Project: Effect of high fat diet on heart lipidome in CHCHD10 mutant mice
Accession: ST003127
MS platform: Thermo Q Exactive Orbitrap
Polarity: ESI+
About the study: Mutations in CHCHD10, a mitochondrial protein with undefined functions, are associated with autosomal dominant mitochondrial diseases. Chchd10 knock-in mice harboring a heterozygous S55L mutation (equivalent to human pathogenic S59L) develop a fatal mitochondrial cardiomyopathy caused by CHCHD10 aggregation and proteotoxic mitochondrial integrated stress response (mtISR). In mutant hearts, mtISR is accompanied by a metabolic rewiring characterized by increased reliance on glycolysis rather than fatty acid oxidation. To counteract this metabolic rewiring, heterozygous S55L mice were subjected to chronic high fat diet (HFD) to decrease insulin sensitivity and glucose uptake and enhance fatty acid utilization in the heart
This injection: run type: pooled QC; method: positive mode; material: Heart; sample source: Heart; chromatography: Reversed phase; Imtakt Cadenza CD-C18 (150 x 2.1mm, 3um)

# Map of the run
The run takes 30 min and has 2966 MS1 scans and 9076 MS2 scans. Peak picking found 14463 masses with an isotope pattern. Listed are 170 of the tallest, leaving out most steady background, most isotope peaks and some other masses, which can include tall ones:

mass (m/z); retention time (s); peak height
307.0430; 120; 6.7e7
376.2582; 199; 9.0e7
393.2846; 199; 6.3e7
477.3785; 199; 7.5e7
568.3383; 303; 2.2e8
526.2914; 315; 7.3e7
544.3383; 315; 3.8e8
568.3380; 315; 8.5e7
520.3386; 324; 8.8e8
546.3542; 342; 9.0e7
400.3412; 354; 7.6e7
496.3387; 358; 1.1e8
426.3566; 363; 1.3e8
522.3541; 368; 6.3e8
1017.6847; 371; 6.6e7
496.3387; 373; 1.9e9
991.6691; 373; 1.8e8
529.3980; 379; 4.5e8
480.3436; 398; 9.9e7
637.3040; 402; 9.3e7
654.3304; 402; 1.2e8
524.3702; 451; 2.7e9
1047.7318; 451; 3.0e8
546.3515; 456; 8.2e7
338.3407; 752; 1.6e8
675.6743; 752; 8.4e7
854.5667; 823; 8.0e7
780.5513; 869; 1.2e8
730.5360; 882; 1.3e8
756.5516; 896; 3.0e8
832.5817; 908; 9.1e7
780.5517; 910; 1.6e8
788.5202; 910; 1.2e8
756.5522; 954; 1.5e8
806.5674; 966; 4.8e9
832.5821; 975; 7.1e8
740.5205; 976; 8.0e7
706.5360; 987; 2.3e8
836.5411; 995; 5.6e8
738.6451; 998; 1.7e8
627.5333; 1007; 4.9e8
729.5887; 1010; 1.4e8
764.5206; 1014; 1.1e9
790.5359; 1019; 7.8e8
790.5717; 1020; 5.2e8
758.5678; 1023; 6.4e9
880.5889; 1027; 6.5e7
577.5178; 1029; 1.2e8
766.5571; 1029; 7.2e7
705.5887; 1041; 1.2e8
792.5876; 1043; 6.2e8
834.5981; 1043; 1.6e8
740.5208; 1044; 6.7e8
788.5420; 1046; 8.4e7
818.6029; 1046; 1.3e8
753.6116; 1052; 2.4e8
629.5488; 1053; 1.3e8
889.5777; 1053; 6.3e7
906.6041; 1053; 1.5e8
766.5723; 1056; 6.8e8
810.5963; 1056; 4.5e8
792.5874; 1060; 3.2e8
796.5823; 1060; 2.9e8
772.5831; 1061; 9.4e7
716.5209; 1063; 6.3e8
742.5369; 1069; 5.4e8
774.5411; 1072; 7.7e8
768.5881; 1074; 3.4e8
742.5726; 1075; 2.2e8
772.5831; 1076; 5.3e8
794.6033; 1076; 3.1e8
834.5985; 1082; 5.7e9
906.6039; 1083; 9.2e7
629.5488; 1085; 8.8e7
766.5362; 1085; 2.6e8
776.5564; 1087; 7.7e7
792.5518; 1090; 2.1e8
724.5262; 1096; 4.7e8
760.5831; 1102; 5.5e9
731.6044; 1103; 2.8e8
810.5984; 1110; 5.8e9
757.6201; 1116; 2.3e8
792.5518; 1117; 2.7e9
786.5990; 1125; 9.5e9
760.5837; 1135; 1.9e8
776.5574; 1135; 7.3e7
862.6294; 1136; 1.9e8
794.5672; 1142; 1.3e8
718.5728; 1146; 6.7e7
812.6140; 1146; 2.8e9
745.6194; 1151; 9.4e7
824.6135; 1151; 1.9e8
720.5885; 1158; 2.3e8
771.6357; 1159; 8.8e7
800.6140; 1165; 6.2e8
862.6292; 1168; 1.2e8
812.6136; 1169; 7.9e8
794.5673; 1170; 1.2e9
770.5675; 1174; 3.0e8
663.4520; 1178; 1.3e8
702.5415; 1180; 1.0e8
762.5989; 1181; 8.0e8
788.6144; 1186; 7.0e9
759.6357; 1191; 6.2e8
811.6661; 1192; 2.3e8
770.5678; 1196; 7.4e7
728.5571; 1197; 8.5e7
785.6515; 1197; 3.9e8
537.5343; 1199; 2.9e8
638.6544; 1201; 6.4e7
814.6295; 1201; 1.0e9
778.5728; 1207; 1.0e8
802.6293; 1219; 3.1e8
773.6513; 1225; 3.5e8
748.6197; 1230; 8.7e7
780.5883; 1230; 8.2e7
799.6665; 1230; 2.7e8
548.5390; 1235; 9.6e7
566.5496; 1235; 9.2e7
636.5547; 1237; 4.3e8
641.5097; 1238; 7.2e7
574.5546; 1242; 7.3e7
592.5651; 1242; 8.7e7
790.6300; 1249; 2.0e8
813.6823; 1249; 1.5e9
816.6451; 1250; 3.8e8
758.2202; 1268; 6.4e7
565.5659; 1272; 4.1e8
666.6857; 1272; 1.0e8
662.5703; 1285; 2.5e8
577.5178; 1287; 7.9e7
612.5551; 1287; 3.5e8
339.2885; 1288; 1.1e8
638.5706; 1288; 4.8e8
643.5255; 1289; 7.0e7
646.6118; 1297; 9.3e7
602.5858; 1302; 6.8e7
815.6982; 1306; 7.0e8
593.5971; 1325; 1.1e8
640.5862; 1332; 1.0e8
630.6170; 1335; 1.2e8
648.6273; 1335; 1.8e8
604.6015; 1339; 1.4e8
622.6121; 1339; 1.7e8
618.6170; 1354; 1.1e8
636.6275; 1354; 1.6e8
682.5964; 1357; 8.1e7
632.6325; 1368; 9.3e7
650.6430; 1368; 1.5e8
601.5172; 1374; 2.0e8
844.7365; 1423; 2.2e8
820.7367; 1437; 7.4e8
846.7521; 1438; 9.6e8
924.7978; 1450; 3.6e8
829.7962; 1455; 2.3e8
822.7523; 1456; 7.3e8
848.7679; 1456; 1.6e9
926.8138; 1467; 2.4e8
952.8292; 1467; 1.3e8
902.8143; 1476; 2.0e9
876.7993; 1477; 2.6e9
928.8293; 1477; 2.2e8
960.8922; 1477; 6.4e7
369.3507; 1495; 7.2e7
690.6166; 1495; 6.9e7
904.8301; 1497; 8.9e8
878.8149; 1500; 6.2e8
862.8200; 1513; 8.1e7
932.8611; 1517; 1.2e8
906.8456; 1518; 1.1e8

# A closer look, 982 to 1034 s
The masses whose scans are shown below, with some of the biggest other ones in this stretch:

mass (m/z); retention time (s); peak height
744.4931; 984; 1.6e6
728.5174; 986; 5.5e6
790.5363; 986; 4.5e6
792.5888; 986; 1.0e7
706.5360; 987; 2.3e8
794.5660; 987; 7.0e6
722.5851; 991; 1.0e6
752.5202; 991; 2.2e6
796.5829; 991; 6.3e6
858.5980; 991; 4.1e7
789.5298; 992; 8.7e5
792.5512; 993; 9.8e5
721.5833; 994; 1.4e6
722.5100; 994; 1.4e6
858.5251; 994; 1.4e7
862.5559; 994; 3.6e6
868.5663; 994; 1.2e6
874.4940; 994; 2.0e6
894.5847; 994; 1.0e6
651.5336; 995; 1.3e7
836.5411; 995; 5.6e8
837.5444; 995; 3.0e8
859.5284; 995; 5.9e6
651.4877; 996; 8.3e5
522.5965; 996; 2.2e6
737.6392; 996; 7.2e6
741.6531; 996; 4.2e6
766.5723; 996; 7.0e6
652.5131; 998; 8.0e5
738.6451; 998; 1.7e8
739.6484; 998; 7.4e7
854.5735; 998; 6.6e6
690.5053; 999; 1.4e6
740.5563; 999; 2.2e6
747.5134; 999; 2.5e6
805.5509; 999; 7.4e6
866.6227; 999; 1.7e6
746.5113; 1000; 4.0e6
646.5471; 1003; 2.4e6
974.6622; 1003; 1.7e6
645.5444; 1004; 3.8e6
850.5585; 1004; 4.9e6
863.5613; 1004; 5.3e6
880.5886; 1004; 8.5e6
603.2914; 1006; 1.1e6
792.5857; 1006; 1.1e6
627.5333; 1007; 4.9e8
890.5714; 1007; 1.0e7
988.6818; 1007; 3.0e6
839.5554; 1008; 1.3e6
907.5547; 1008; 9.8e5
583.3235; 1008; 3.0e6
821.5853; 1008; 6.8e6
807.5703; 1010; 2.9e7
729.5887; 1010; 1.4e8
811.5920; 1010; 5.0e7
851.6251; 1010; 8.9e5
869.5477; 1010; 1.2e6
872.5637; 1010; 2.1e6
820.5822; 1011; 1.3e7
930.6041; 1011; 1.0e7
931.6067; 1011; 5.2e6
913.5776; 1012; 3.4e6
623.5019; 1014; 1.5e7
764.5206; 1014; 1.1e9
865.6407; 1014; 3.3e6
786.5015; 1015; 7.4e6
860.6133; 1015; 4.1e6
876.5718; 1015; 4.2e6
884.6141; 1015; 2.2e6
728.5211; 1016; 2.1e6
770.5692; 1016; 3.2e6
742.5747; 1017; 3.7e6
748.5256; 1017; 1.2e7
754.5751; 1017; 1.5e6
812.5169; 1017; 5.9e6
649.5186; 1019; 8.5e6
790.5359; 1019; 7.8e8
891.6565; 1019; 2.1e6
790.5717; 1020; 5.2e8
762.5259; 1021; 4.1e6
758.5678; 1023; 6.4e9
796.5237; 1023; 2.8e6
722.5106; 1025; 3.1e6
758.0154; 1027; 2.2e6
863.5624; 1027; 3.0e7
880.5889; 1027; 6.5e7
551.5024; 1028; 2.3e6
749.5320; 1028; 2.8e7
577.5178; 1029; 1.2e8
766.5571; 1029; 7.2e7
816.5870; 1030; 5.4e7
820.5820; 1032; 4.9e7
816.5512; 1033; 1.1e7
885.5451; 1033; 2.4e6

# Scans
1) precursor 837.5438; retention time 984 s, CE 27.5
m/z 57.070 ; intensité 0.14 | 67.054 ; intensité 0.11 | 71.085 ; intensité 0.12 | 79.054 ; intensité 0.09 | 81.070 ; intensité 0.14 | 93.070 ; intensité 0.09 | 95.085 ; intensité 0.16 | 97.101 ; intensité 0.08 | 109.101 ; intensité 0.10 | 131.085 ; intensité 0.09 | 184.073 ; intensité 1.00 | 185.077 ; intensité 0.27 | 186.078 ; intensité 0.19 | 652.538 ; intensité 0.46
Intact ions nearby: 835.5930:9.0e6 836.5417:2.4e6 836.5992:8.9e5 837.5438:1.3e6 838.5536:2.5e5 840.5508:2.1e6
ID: Lipid PS 40:6 (C46H78NO10P, [M+H]+); chains and positions are not fixed. What was isolated is the M+1 isotope of that ion.

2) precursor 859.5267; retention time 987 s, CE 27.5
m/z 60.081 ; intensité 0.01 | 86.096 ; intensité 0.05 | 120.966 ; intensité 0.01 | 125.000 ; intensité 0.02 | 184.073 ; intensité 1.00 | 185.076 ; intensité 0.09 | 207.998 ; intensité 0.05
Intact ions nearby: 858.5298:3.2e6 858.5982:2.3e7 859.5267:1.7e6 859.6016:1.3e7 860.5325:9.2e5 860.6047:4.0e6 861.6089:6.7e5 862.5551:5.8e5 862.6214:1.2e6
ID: Composition C46H78NNaO10P+; not identified further. What was isolated is the M+1 isotope of that ion. The spectrum may be mixed.

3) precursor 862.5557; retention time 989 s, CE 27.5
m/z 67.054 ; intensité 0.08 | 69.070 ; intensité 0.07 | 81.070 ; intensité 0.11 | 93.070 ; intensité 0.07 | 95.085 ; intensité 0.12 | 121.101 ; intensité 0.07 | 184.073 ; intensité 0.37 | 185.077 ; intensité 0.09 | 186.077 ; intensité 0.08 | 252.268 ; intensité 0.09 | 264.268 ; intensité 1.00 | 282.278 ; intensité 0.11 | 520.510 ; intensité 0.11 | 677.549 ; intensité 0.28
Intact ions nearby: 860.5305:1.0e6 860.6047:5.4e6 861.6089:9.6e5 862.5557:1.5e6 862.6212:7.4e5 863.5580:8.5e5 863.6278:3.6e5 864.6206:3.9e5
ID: Ion C48H81NO10P+, likely [M+H]+ of C48H80NO10P; structure open. A better scan would help confirm this.
Peaks: 282.278: C18H36NO+; 264.268: C18H34N+; 252.268: C17H34N+; 121.101: C9H13+; 95.085: C7H11+; 93.070: C7H9+; 81.070: C6H9+; 69.070: C5H9+; 67.054: C5H7+

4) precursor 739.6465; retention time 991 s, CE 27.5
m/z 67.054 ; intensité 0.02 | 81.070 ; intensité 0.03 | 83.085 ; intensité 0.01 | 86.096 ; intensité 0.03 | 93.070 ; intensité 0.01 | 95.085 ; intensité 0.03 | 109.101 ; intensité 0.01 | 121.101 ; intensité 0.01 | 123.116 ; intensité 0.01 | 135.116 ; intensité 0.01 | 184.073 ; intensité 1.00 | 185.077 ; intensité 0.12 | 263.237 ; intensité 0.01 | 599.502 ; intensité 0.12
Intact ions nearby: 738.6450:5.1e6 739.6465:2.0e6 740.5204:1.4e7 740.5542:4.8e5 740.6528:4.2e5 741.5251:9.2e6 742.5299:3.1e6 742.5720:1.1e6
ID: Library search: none. Formula candidates: C44H88N2O4P+ 0.15.

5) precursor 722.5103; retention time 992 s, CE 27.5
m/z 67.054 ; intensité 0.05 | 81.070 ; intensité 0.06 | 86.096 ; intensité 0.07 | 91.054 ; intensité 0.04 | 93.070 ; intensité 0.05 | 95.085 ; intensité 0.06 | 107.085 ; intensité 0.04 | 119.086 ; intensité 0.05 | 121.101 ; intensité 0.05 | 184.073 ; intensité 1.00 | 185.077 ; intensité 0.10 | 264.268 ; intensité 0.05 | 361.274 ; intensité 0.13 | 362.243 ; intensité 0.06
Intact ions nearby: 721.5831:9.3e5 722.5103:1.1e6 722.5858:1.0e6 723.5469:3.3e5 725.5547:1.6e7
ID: Tentative composition C41H73NO7P+.
Peaks: 361.274: C23H37O3+; 264.268: C18H34N+; 121.101: C9H13+; 119.086: C9H11+; 95.085: C7H11+; 93.070: C7H9+; 91.054: C7H7+; 86.096: C5H12N+; 81.070: C6H9+; 67.054: C5H7+

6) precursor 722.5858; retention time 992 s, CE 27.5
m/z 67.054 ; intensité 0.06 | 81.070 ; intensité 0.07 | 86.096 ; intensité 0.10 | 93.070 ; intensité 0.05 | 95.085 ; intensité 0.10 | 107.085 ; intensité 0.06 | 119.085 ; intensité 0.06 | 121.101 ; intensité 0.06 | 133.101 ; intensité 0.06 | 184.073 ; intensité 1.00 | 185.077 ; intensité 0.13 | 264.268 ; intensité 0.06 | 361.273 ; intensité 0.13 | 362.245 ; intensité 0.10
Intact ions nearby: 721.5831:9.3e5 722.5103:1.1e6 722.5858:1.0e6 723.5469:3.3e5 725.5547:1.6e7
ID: Likely the lipid SM 34:0;O3 (C39H81N2O7P, [M+H]+). What was isolated is the M+1 isotope of that ion. The spectrum may be mixed.

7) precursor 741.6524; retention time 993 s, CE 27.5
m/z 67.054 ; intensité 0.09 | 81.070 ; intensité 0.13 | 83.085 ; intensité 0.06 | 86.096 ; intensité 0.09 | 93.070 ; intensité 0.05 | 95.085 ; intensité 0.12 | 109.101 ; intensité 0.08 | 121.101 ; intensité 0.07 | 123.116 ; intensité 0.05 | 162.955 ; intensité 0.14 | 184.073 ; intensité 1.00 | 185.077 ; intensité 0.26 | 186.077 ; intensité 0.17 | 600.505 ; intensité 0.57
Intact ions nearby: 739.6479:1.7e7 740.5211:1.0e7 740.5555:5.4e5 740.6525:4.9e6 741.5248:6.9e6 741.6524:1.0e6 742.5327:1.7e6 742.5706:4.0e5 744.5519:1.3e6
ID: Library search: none. No formula scored well. Low-mass fragments fit 123.116 C9H15+, 121.101 C9H13+, 109.101 C8H13+, 95.085 C7H11+, 93.070 C7H9+, 86.096 C5H12N+, 83.085 C6H11+, 81.070 C6H9+, 67.054 C5H7+. The spectrum may be mixed.

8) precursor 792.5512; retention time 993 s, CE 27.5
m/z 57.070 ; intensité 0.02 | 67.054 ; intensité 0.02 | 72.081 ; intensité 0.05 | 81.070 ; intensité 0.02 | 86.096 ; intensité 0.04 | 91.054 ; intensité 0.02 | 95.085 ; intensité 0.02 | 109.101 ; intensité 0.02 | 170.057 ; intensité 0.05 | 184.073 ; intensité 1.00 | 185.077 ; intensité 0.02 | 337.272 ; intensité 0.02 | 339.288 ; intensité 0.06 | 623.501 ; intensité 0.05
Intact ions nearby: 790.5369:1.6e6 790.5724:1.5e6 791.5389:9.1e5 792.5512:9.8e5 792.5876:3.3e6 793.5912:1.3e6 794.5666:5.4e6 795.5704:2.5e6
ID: Tentative composition C43H80NNaO8P+. This ion alone may not settle the call. The spectrum may be mixed.
Peaks: 339.288: C21H39O3+; 72.081: C4H10N+

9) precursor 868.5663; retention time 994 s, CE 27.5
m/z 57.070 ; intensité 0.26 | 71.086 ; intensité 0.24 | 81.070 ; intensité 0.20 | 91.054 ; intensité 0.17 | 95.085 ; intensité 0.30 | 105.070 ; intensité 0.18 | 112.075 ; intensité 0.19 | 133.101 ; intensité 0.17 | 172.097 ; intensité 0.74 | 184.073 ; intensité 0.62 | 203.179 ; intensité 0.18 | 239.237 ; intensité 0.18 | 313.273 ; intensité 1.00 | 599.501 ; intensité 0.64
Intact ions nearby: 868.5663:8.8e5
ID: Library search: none. No formula scored well. Low-mass fragments fit 172.097 C8H14NO3+, 133.101 C10H13+, 112.075 C6H10NO+, 105.070 C8H9+, 95.085 C7H11+, 91.054 C7H7+, 81.070 C6H9+, 71.086 C5H11+, 57.070 C4H9+. Often a marker: 91.054 (benzyl or tropylium); isomers are possible.

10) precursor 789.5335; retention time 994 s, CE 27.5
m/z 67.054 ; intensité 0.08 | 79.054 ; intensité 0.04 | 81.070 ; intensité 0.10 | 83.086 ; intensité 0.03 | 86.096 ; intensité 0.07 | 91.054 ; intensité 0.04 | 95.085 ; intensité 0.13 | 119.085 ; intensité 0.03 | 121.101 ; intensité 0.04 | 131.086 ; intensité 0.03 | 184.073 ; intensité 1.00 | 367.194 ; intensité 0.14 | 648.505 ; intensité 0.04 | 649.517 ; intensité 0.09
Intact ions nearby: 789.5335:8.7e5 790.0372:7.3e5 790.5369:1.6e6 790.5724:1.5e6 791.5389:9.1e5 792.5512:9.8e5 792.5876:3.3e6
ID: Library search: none. No formula scored well. Low-mass fragments fit 95.085 C7H11+, 86.096 C5H12N+, 81.070 C6H9+, 67.054 C5H7+.

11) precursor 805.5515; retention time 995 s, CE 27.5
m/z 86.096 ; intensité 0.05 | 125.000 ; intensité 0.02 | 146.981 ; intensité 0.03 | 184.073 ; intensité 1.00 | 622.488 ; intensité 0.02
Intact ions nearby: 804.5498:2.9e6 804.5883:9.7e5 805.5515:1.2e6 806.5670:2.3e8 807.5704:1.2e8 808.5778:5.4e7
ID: Tentatively the lipid PC 38:7 (C46H78NO8P, [M+H]+). What was isolated is the M+1 isotope of that ion.

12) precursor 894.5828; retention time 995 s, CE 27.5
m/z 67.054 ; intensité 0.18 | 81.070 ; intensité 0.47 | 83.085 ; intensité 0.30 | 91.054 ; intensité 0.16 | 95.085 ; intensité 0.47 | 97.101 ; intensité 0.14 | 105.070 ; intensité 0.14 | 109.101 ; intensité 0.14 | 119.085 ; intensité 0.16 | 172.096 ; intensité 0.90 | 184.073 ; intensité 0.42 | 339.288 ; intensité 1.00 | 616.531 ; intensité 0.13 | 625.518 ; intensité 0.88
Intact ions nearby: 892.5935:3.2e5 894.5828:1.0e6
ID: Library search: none. No formula scored well. Low-mass fragments fit 172.096 C8H14NO3+, 119.085 C9H11+, 109.101 C8H13+, 105.070 C8H9+, 97.101 C7H13+, 95.085 C7H11+, 91.054 C7H7+, 83.085 C6H11+, 81.070 C6H9+, 67.054 C5H7+. Often a marker: 91.054 (benzyl or tropylium); isomers are possible.

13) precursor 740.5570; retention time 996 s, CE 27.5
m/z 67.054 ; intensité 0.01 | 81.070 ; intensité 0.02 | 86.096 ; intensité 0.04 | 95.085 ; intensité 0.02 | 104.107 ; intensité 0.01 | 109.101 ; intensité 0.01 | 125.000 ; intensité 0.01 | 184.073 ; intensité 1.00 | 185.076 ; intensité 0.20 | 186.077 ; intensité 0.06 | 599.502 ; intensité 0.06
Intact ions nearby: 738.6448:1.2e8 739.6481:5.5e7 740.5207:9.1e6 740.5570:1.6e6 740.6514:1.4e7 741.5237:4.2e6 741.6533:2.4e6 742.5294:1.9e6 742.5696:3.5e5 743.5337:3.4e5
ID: Likely the lipid PC O-34:4 (C42H78NO7P, [M+H]+). The spectrum may be mixed.
Peaks: 599.502: C39H67O4+

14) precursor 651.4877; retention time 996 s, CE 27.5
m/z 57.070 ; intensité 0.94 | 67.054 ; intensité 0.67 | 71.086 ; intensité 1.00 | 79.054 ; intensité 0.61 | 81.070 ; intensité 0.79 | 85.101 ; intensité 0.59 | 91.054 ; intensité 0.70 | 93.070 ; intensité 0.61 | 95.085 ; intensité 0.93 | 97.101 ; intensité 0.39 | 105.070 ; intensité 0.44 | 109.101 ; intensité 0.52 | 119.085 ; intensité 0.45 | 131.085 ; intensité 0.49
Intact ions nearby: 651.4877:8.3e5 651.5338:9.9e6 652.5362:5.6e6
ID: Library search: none. No formula scored well. Low-mass fragments fit 131.085 C10H11+, 119.085 C9H11+, 109.101 C8H13+, 105.070 C8H9+, 97.101 C7H13+, 95.085 C7H11+, 93.070 C7H9+, 91.054 C7H7+, 85.101 C6H13+, 81.070 C6H9+, 79.054 C6H7+, 71.086 C5H11+, 67.054 C5H7+, 57.070 C4H9+. Often a marker: 91.054 (benzyl or tropylium); isomers are possible. The spectrum may be mixed.

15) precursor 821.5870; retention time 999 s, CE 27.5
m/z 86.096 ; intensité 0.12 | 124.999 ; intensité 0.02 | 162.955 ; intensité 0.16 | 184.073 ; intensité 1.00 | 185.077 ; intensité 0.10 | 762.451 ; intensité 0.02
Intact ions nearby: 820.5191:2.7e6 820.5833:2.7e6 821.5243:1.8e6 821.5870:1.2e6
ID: Tentative composition C47H83NO8P+. The spectrum may be mixed.

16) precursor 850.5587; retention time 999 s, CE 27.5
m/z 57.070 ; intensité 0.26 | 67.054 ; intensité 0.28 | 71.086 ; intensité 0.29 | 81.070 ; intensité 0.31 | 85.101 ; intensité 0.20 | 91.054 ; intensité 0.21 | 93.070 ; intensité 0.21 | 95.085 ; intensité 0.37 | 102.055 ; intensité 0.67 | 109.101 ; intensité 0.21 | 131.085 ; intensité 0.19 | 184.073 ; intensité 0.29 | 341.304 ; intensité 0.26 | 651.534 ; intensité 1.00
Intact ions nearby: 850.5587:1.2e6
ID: Ion C47H81NO10P+, likely [M+H]+ of C47H80NO10P; structure open. Class: Glycerophospholipids.
Peaks: 341.304: C21H41O3+; 131.085: C10H11+; 109.101: C8H13+; 102.055: C4H8NO2+; 95.085: C7H11+; 93.070: C7H9+; 91.054: C7H7+; 85.101: C6H13+; 81.070: C6H9+; 71.086: C5H11+; 67.054: C5H7+; 57.070: C4H9+
Ranked candidates for C47H80NO10P [M+H]+: 45% CCC=CCC=CCC=CCC=CCC=CCC=CCCC(=O)OC(COC(=O)CCCCCCCCCCCCCCCCC)COP(=O)(O)OCCNCC(=O)O; 55% other

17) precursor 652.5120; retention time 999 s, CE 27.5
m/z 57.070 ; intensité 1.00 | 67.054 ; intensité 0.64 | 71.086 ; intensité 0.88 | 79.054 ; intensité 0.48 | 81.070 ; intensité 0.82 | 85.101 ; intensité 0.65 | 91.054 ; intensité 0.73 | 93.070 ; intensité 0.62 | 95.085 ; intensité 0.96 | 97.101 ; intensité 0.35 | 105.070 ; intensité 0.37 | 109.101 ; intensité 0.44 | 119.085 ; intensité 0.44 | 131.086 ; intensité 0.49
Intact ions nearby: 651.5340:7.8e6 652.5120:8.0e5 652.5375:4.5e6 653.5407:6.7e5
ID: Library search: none. Formula candidates: C38H70NO7+ 0.58. Assuming C38H70NO7+: fragment formulas: 131.086 C10H11+, 119.085 C9H11+, 109.101 C8H13+, 105.070 C8H9+, 97.101 C7H13+, 95.085 C7H11+, 93.070 C7H9+, 91.054 C7H7+, 85.101 C6H13+, 81.070 C6H9+, 79.054 C6H7+, 71.086 C5H11+, 67.054 C5H7+, 57.070 C4H9+. The spectrum may be mixed.

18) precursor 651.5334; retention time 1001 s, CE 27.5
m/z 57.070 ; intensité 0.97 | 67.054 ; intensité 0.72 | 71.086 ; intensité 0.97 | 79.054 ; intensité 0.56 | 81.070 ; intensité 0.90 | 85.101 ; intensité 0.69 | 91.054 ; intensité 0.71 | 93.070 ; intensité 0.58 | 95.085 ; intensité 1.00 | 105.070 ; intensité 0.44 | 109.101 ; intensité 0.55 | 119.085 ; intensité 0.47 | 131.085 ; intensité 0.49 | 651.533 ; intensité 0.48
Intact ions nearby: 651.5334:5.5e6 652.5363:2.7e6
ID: Tentative composition C43H71O4+.
Peaks: 651.533: C43H71O4+ precursor; 131.085: C10H11+; 119.085: C9H11+; 109.101: C8H13+; 105.070: C8H9+; 95.085: C7H11+; 93.070: C7H9+; 91.054: C7H7+; 85.101: C6H13+; 81.070: C6H9+; 79.054: C6H7+; 71.086: C5H11+; 67.054: C5H7+; 57.070: C4H9+

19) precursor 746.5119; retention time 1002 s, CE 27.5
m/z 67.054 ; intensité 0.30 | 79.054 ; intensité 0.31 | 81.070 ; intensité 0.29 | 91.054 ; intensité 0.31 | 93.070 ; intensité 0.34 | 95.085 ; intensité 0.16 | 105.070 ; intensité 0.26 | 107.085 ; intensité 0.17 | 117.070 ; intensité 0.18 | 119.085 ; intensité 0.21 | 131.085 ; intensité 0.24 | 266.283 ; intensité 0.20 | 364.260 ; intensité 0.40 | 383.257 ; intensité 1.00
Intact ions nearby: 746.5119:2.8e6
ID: Tentative composition C43H73NO7P+.
Peaks: 383.257: C25H35O3+; 364.260: C18H39NO4P+; 266.283: C18H36N+; 131.085: C10H11+; 119.085: C9H11+; 117.070: C9H9+; 107.085: C8H11+; 105.070: C8H9+; 95.085: C7H11+; 93.070: C7H9+; 91.054: C7H7+; 81.070: C6H9+; 79.054: C6H7+; 67.054: C5H7+

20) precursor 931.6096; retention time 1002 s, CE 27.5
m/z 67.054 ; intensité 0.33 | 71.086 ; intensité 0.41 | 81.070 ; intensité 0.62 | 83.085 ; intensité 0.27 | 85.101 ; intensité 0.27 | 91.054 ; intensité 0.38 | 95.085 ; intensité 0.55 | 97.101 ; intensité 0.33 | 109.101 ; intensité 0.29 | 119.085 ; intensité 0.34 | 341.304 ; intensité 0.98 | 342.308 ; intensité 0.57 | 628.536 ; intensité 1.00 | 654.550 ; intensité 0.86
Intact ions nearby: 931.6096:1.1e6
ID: Tentative composition C49H89NO13P+. What was isolated is the M+1 isotope of that ion.

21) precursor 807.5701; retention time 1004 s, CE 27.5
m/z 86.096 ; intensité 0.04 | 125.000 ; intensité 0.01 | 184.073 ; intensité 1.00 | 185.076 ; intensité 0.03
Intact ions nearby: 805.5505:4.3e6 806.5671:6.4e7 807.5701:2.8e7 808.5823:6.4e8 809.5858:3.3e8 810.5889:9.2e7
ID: Likely the lipid PC 38:6 (C46H80NO8P, [M+H]+). What was isolated is the M+1 isotope of that ion.

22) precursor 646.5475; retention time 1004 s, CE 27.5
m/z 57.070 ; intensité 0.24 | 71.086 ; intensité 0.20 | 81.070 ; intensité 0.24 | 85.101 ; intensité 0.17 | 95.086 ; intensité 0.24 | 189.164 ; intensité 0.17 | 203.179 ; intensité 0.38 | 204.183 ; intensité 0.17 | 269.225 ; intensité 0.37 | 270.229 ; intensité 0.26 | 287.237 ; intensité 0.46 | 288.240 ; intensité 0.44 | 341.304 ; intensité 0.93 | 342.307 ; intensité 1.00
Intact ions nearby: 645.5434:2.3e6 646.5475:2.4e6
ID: Composition C41H73O5+; not identified further. What was isolated is the M+1 isotope of that ion.

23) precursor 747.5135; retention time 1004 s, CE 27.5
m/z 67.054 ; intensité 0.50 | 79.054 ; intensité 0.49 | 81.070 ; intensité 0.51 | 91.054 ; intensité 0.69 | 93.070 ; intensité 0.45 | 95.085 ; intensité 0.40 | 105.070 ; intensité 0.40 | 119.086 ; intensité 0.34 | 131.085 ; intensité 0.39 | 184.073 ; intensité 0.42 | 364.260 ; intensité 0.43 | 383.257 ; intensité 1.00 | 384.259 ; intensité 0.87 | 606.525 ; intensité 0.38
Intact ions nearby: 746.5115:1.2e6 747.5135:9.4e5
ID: Tentative composition C43H73NO7P+. What was isolated is the M+1 isotope of that ion.

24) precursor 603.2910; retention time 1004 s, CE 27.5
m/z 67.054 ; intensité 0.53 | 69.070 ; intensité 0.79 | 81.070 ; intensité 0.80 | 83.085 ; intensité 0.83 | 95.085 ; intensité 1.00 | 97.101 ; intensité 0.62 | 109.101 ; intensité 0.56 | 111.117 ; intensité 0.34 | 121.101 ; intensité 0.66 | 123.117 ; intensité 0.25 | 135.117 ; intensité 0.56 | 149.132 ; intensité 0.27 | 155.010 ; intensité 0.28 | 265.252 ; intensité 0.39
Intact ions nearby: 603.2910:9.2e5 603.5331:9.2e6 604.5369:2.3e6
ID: Likely the lipid LPI 20:4 (C29H49O12P, [M+H-H2O]+). A better scan would help confirm this. The spectrum may be mixed.
Peaks: 265.252: C18H33O+; 155.010: C3H8O5P+; 149.132: C11H17+; 135.117: C10H15+; 123.117: C9H15+; 121.101: C9H13+; 111.117: C8H15+; 109.101: C8H13+; 97.101: C7H13+; 95.085: C7H11+; 83.085: C6H11+; 81.070: C6H9+; 69.070: C5H9+; 67.054: C5H7+

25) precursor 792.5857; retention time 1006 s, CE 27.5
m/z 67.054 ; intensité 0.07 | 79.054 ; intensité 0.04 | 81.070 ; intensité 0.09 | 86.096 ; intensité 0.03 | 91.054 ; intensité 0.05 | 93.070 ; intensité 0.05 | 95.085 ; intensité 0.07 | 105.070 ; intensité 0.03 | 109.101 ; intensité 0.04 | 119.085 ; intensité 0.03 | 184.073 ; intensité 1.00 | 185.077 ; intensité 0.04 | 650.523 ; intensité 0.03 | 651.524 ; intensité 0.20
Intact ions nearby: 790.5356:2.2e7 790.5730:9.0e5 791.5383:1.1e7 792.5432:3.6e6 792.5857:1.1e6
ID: Likely the lipid PC O-38:6 (C46H82NO7P, [M+H]+). The spectrum may be mixed.
Peaks: 109.101: C8H13+; 95.085: C7H11+; 93.070: C7H9+; 91.054: C7H7+; 81.070: C6H9+; 67.054: C5H7+

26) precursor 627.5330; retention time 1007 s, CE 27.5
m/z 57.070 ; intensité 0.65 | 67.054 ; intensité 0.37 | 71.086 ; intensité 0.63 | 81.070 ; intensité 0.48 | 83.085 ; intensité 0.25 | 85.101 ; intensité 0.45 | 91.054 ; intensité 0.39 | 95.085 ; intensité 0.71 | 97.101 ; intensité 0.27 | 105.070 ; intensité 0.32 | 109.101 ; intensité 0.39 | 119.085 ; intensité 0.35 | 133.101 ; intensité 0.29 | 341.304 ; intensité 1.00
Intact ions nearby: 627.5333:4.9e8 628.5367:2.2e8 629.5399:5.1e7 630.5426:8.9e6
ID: Tentative composition C41H71O4+.
Peaks: 341.304: C21H41O3+; 133.101: C10H13+; 119.085: C9H11+; 109.101: C8H13+; 105.070: C8H9+; 97.101: C7H13+; 95.085: C7H11+; 91.054: C7H7+; 85.101: C6H13+; 83.085: C6H11+; 81.070: C6H9+; 71.086: C5H11+; 67.054: C5H7+; 57.070: C4H9+

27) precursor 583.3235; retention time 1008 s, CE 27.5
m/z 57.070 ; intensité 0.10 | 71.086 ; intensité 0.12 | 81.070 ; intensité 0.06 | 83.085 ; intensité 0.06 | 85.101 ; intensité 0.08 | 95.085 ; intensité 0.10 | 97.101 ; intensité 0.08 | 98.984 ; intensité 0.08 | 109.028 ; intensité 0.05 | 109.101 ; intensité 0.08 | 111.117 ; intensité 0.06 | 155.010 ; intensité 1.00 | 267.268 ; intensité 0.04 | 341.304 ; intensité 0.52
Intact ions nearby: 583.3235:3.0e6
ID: Likely the lipid LPI 18:0 (C27H53O12P, [M+H-H2O]+).
Peaks: 341.304: C21H41O3+; 267.268: C18H35O+; 155.010: C3H8O5P+; 111.117: C8H15+; 109.101: C8H13+; 109.028: C6H5O2+; 98.984: H4O4P+; 97.101: C7H13+; 95.085: C7H11+; 85.101: C6H13+; 83.085: C6H11+; 81.070: C6H9+; 71.086: C5H11+; 57.070: C4H9+

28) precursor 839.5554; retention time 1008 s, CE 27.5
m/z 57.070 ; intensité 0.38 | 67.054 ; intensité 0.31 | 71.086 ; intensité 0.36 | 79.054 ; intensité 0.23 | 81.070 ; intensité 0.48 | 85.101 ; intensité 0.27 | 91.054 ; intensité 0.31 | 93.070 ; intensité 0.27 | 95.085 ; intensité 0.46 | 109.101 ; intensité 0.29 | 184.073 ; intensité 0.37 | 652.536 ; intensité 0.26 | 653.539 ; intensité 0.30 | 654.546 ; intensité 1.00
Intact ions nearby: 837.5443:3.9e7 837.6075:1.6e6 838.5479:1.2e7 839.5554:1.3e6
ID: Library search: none. No formula scored well. Low-mass fragments fit 109.101 C8H13+, 95.085 C7H11+, 93.070 C7H9+, 91.054 C7H7+, 85.101 C6H13+, 81.070 C6H9+, 79.054 C6H7+, 71.086 C5H11+, 67.054 C5H7+, 57.070 C4H9+. Often a marker: 91.054 (benzyl or tropylium); isomers are possible.

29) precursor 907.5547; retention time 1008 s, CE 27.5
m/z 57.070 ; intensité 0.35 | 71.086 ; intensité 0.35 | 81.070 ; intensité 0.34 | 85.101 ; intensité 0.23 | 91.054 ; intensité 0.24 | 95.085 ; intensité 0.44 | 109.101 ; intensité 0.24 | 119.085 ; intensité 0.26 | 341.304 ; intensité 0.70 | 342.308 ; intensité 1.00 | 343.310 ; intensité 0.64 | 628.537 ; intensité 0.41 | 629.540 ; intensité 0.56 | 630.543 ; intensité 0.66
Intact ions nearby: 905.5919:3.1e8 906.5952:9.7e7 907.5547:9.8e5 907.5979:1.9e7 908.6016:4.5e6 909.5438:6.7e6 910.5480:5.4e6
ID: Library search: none. No formula scored well. Low-mass fragments fit 119.085 C9H11+, 109.101 C8H13+, 95.085 C7H11+, 91.054 C7H7+, 85.101 C6H13+, 81.070 C6H9+, 71.086 C5H11+, 57.070 C4H9+. Often a marker: 91.054 (benzyl or tropylium); isomers are possible. The spectrum may be mixed.

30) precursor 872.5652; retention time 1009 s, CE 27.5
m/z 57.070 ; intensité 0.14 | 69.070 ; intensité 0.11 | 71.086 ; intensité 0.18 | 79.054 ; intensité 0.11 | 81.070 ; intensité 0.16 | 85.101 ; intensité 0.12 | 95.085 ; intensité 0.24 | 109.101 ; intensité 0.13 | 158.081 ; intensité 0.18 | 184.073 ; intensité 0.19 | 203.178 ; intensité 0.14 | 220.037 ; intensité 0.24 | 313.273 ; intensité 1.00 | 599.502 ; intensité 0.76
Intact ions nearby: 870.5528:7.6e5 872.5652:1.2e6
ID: Ion C46H83NO12P+, likely [M+H]+ of C46H82NO12P; structure open.
Peaks: 599.502: C39H67O4+; 313.273: C19H37O3+; 220.037: C7H11NO5P+; 203.178: C15H23+; 158.081: C7H12NO3+; 109.101: C8H13+; 95.085: C7H11+; 85.101: C6H13+; 81.070: C6H9+; 79.054: C6H7+; 71.086: C5H11+; 69.070: C5H9+; 57.070: C4H9+

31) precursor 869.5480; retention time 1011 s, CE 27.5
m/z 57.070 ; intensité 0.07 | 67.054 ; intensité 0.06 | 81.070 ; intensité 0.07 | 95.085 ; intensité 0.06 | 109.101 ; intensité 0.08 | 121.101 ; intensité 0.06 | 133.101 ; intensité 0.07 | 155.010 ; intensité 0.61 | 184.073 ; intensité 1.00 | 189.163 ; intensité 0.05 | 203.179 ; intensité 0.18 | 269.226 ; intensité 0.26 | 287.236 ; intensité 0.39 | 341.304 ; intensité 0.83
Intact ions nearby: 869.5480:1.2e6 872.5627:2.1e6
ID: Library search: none. No formula scored well. Low-mass fragments fit 133.101 C10H13+, 121.101 C9H13+, 109.101 C8H13+, 95.085 C7H11+, 81.070 C6H9+, 67.054 C5H7+, 57.070 C4H9+.

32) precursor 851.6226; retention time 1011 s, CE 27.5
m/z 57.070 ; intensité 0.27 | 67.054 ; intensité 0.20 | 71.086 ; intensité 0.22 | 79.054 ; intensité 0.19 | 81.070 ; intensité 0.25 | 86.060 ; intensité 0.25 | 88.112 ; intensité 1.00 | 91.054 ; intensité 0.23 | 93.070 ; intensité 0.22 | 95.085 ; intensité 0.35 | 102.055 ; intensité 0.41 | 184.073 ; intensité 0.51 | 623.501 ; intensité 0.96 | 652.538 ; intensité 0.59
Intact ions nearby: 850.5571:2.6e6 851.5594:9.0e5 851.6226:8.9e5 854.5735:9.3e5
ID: Tentative composition C48H88N2O8P+. This ion alone may not settle the call. The spectrum may be mixed.
Peaks: 102.055: C4H8NO2+; 95.085: C7H11+; 93.070: C7H9+; 91.054: C7H7+; 88.112: C5H14N+; 86.060: C4H8NO+; 81.070: C6H9+; 79.054: C6H7+; 71.086: C5H11+; 67.054: C5H7+; 57.070: C4H9+

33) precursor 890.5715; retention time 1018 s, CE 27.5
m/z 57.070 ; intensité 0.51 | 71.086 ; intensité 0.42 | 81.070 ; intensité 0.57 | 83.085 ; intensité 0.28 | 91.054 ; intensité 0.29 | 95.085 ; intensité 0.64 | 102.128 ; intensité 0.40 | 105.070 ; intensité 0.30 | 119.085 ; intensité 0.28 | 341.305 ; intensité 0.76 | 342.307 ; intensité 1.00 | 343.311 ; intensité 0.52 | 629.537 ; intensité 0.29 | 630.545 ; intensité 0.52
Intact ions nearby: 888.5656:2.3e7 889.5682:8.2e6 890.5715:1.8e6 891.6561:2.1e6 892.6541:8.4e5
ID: Tentative composition C46H85NO13P+. This spectrum alone may not be enough to confirm it.
Peaks: 630.545: C40H72NO4+; 629.537: C40H71NO4+•; 341.305: C21H41O3+; 119.085: C9H11+; 105.070: C8H9+; 95.085: C7H11+; 91.054: C7H7+; 83.085: C6H11+; 81.070: C6H9+; 71.086: C5H11+; 57.070: C4H9+

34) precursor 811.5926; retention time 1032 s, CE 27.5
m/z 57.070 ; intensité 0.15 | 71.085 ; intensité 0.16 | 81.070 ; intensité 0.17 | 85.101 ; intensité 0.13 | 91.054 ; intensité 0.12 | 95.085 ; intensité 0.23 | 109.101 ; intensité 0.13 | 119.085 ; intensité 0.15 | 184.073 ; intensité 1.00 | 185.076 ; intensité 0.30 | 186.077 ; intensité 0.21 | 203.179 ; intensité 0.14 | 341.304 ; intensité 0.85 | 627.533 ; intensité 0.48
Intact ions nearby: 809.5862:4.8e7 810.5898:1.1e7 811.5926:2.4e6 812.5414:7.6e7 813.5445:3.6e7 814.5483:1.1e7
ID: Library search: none. No formula scored well. Low-mass fragments fit 119.085 C9H11+, 109.101 C8H13+, 95.085 C7H11+, 91.054 C7H7+, 85.101 C6H13+, 81.070 C6H9+, 71.085 C5H11+, 57.070 C4H9+.

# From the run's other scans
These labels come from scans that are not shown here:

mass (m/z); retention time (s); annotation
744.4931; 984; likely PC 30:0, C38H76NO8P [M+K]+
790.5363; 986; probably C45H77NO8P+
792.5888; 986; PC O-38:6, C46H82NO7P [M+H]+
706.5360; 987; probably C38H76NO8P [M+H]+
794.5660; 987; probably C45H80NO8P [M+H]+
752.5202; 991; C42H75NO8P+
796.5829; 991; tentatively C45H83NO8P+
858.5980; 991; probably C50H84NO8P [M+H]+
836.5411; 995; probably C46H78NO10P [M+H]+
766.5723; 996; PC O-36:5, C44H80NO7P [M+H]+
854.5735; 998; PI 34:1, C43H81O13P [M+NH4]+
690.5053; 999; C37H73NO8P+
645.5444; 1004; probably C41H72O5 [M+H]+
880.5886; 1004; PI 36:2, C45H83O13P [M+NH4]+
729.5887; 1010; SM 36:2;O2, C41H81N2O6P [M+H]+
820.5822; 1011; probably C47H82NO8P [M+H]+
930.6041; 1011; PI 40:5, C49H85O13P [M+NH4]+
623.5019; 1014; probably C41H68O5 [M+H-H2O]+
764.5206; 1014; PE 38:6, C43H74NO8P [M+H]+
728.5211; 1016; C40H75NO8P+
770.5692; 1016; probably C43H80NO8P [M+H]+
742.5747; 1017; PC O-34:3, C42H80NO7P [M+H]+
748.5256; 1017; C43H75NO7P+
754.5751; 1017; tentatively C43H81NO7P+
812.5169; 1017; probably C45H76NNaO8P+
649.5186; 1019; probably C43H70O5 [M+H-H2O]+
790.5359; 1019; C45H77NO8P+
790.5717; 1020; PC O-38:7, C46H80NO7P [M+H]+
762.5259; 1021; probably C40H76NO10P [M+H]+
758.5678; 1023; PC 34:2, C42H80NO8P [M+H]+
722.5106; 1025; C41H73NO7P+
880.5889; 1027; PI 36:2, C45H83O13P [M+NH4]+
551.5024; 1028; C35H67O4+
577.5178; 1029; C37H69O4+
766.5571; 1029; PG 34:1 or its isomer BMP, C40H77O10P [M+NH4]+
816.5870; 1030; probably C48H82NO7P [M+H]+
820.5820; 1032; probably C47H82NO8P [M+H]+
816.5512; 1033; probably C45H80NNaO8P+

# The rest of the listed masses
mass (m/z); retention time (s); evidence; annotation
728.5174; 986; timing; probably [M+Na]+ of the molecule that gives 744.4931 (likely PC 30:0)
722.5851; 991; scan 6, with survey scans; probably an isotope peak of 721.5833
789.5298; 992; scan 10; no label
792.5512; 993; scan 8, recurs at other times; tentatively C43H80NNaO8P+ (the spectrum may be mixed) (perhaps background, or a peak's tail)
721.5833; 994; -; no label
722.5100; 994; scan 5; tentatively C41H73NO7P+
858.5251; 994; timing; probably [M+Na]+ of the molecule that gives 836.5411 (C46H78NO10P)
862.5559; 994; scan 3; probably C48H80NO10P [M+H]+
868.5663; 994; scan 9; no label
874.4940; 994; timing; probably [M+K]+ of the molecule that gives 836.5411 (C46H78NO10P)
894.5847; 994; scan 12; no label
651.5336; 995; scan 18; tentatively C43H71O4+
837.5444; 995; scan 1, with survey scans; probably an isotope peak of 836.5411
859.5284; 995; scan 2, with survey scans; probably an isotope peak of 858.5251
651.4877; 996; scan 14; no label
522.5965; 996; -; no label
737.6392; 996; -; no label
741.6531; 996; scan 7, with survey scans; probably an isotope peak of 738.6451
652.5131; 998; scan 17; no label
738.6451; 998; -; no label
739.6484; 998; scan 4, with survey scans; probably an isotope peak of 738.6451
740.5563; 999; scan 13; likely PC O-34:4, C42H78NO7P [M+H]+ (the spectrum may be mixed)
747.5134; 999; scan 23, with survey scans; probably an isotope peak of 746.5113
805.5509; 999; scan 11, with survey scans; probably an isotope peak of 804.5494
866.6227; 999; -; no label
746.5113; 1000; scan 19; tentatively C43H73NO7P+
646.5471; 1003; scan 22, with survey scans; probably an isotope peak of 645.5444
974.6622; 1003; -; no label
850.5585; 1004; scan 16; probably C47H80NO10P [M+H]+
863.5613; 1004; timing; probably [M+H]+ of the molecule that gives 880.5886 (PI 36:2)
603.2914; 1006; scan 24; likely LPI 20:4, C29H49O12P [M+H-H2O]+ (the spectrum may be mixed)
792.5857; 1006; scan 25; likely PC O-38:6, C46H82NO7P [M+H]+ (the spectrum may be mixed)
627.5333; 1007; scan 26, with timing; probably [M+H-H2O]+ of the molecule that gives 645.5444 (C41H72O5)
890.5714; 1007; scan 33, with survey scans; probably an isotope peak of 887.5621, and not the ion that its scan alone suggests
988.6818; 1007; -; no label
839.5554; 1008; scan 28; no label
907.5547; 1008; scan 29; no label
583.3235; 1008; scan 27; likely LPI 18:0, C27H53O12P [M+H-H2O]+
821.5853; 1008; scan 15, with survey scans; probably an isotope peak of 820.5822
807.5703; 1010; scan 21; perhaps an isotope peak of C46H81NO8P+
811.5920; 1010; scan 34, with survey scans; probably an isotope peak of 808.5826
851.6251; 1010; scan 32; tentatively C48H88N2O8P+ (the spectrum may be mixed)
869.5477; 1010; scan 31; no label
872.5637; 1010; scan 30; probably C46H82NO12P [M+H]+
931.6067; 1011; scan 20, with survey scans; probably an isotope peak of 930.6041
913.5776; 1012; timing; probably [M+H]+ of the molecule that gives 930.6041 (PI 40:5)
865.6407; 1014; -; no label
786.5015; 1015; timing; probably [M+Na]+ of the molecule that gives 764.5206 (PE 38:6)
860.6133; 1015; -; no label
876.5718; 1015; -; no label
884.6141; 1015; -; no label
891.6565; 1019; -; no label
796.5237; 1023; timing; probably [M+K]+ of the molecule that gives 758.5678 (PC 34:2)
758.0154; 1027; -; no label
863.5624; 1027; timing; probably [M+H]+ of the molecule that gives 880.5889 (PI 36:2)
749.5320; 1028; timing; probably [M+H]+ of the molecule that gives 766.5571 (PG 34:1 or its isomer BMP)
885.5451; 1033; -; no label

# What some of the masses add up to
- At 984 s, 2 masses probably come from one molecule, likely PC 30:0 (C38H76NO8P): 744.4931 [M+K]+ and 728.5174 [M+Na]+.
- At 995 s, 3 masses probably come from one molecule, C46H78NO10P: 836.5411 [M+H]+, 858.5251 [M+Na]+ and 874.4940 [M+K]+.
- At 1004 s, 2 masses probably come from one molecule, PI 36:2 (C45H83O13P): 880.5886 [M+NH4]+ and 863.5613 [M+H]+.
- At 1004 s, 2 masses probably come from one molecule, C41H72O5: 645.5444 [M+H]+ and 627.5333 [M+H-H2O]+.
- At 1011 s, 2 masses probably come from one molecule, PI 40:5 (C49H85O13P): 930.6041 [M+NH4]+ and 913.5776 [M+H]+.
- At 1014 s, 2 masses probably come from one molecule, PE 38:6 (C43H74NO8P): 764.5206 [M+H]+ and 786.5015 [M+Na]+.
- At 1023 s, 2 masses probably come from one molecule, PC 34:2 (C42H80NO8P): 758.5678 [M+H]+ and 796.5237 [M+K]+.
- At 1027 s, 2 masses probably come from one molecule, PI 36:2 (C45H83O13P): 880.5889 [M+NH4]+ and 863.5624 [M+H]+.
- At 1029 s, 2 masses probably come from one molecule, PG 34:1 or its isomer BMP (C40H77O10P): 766.5571 [M+NH4]+ and 749.5320 [M+H]+.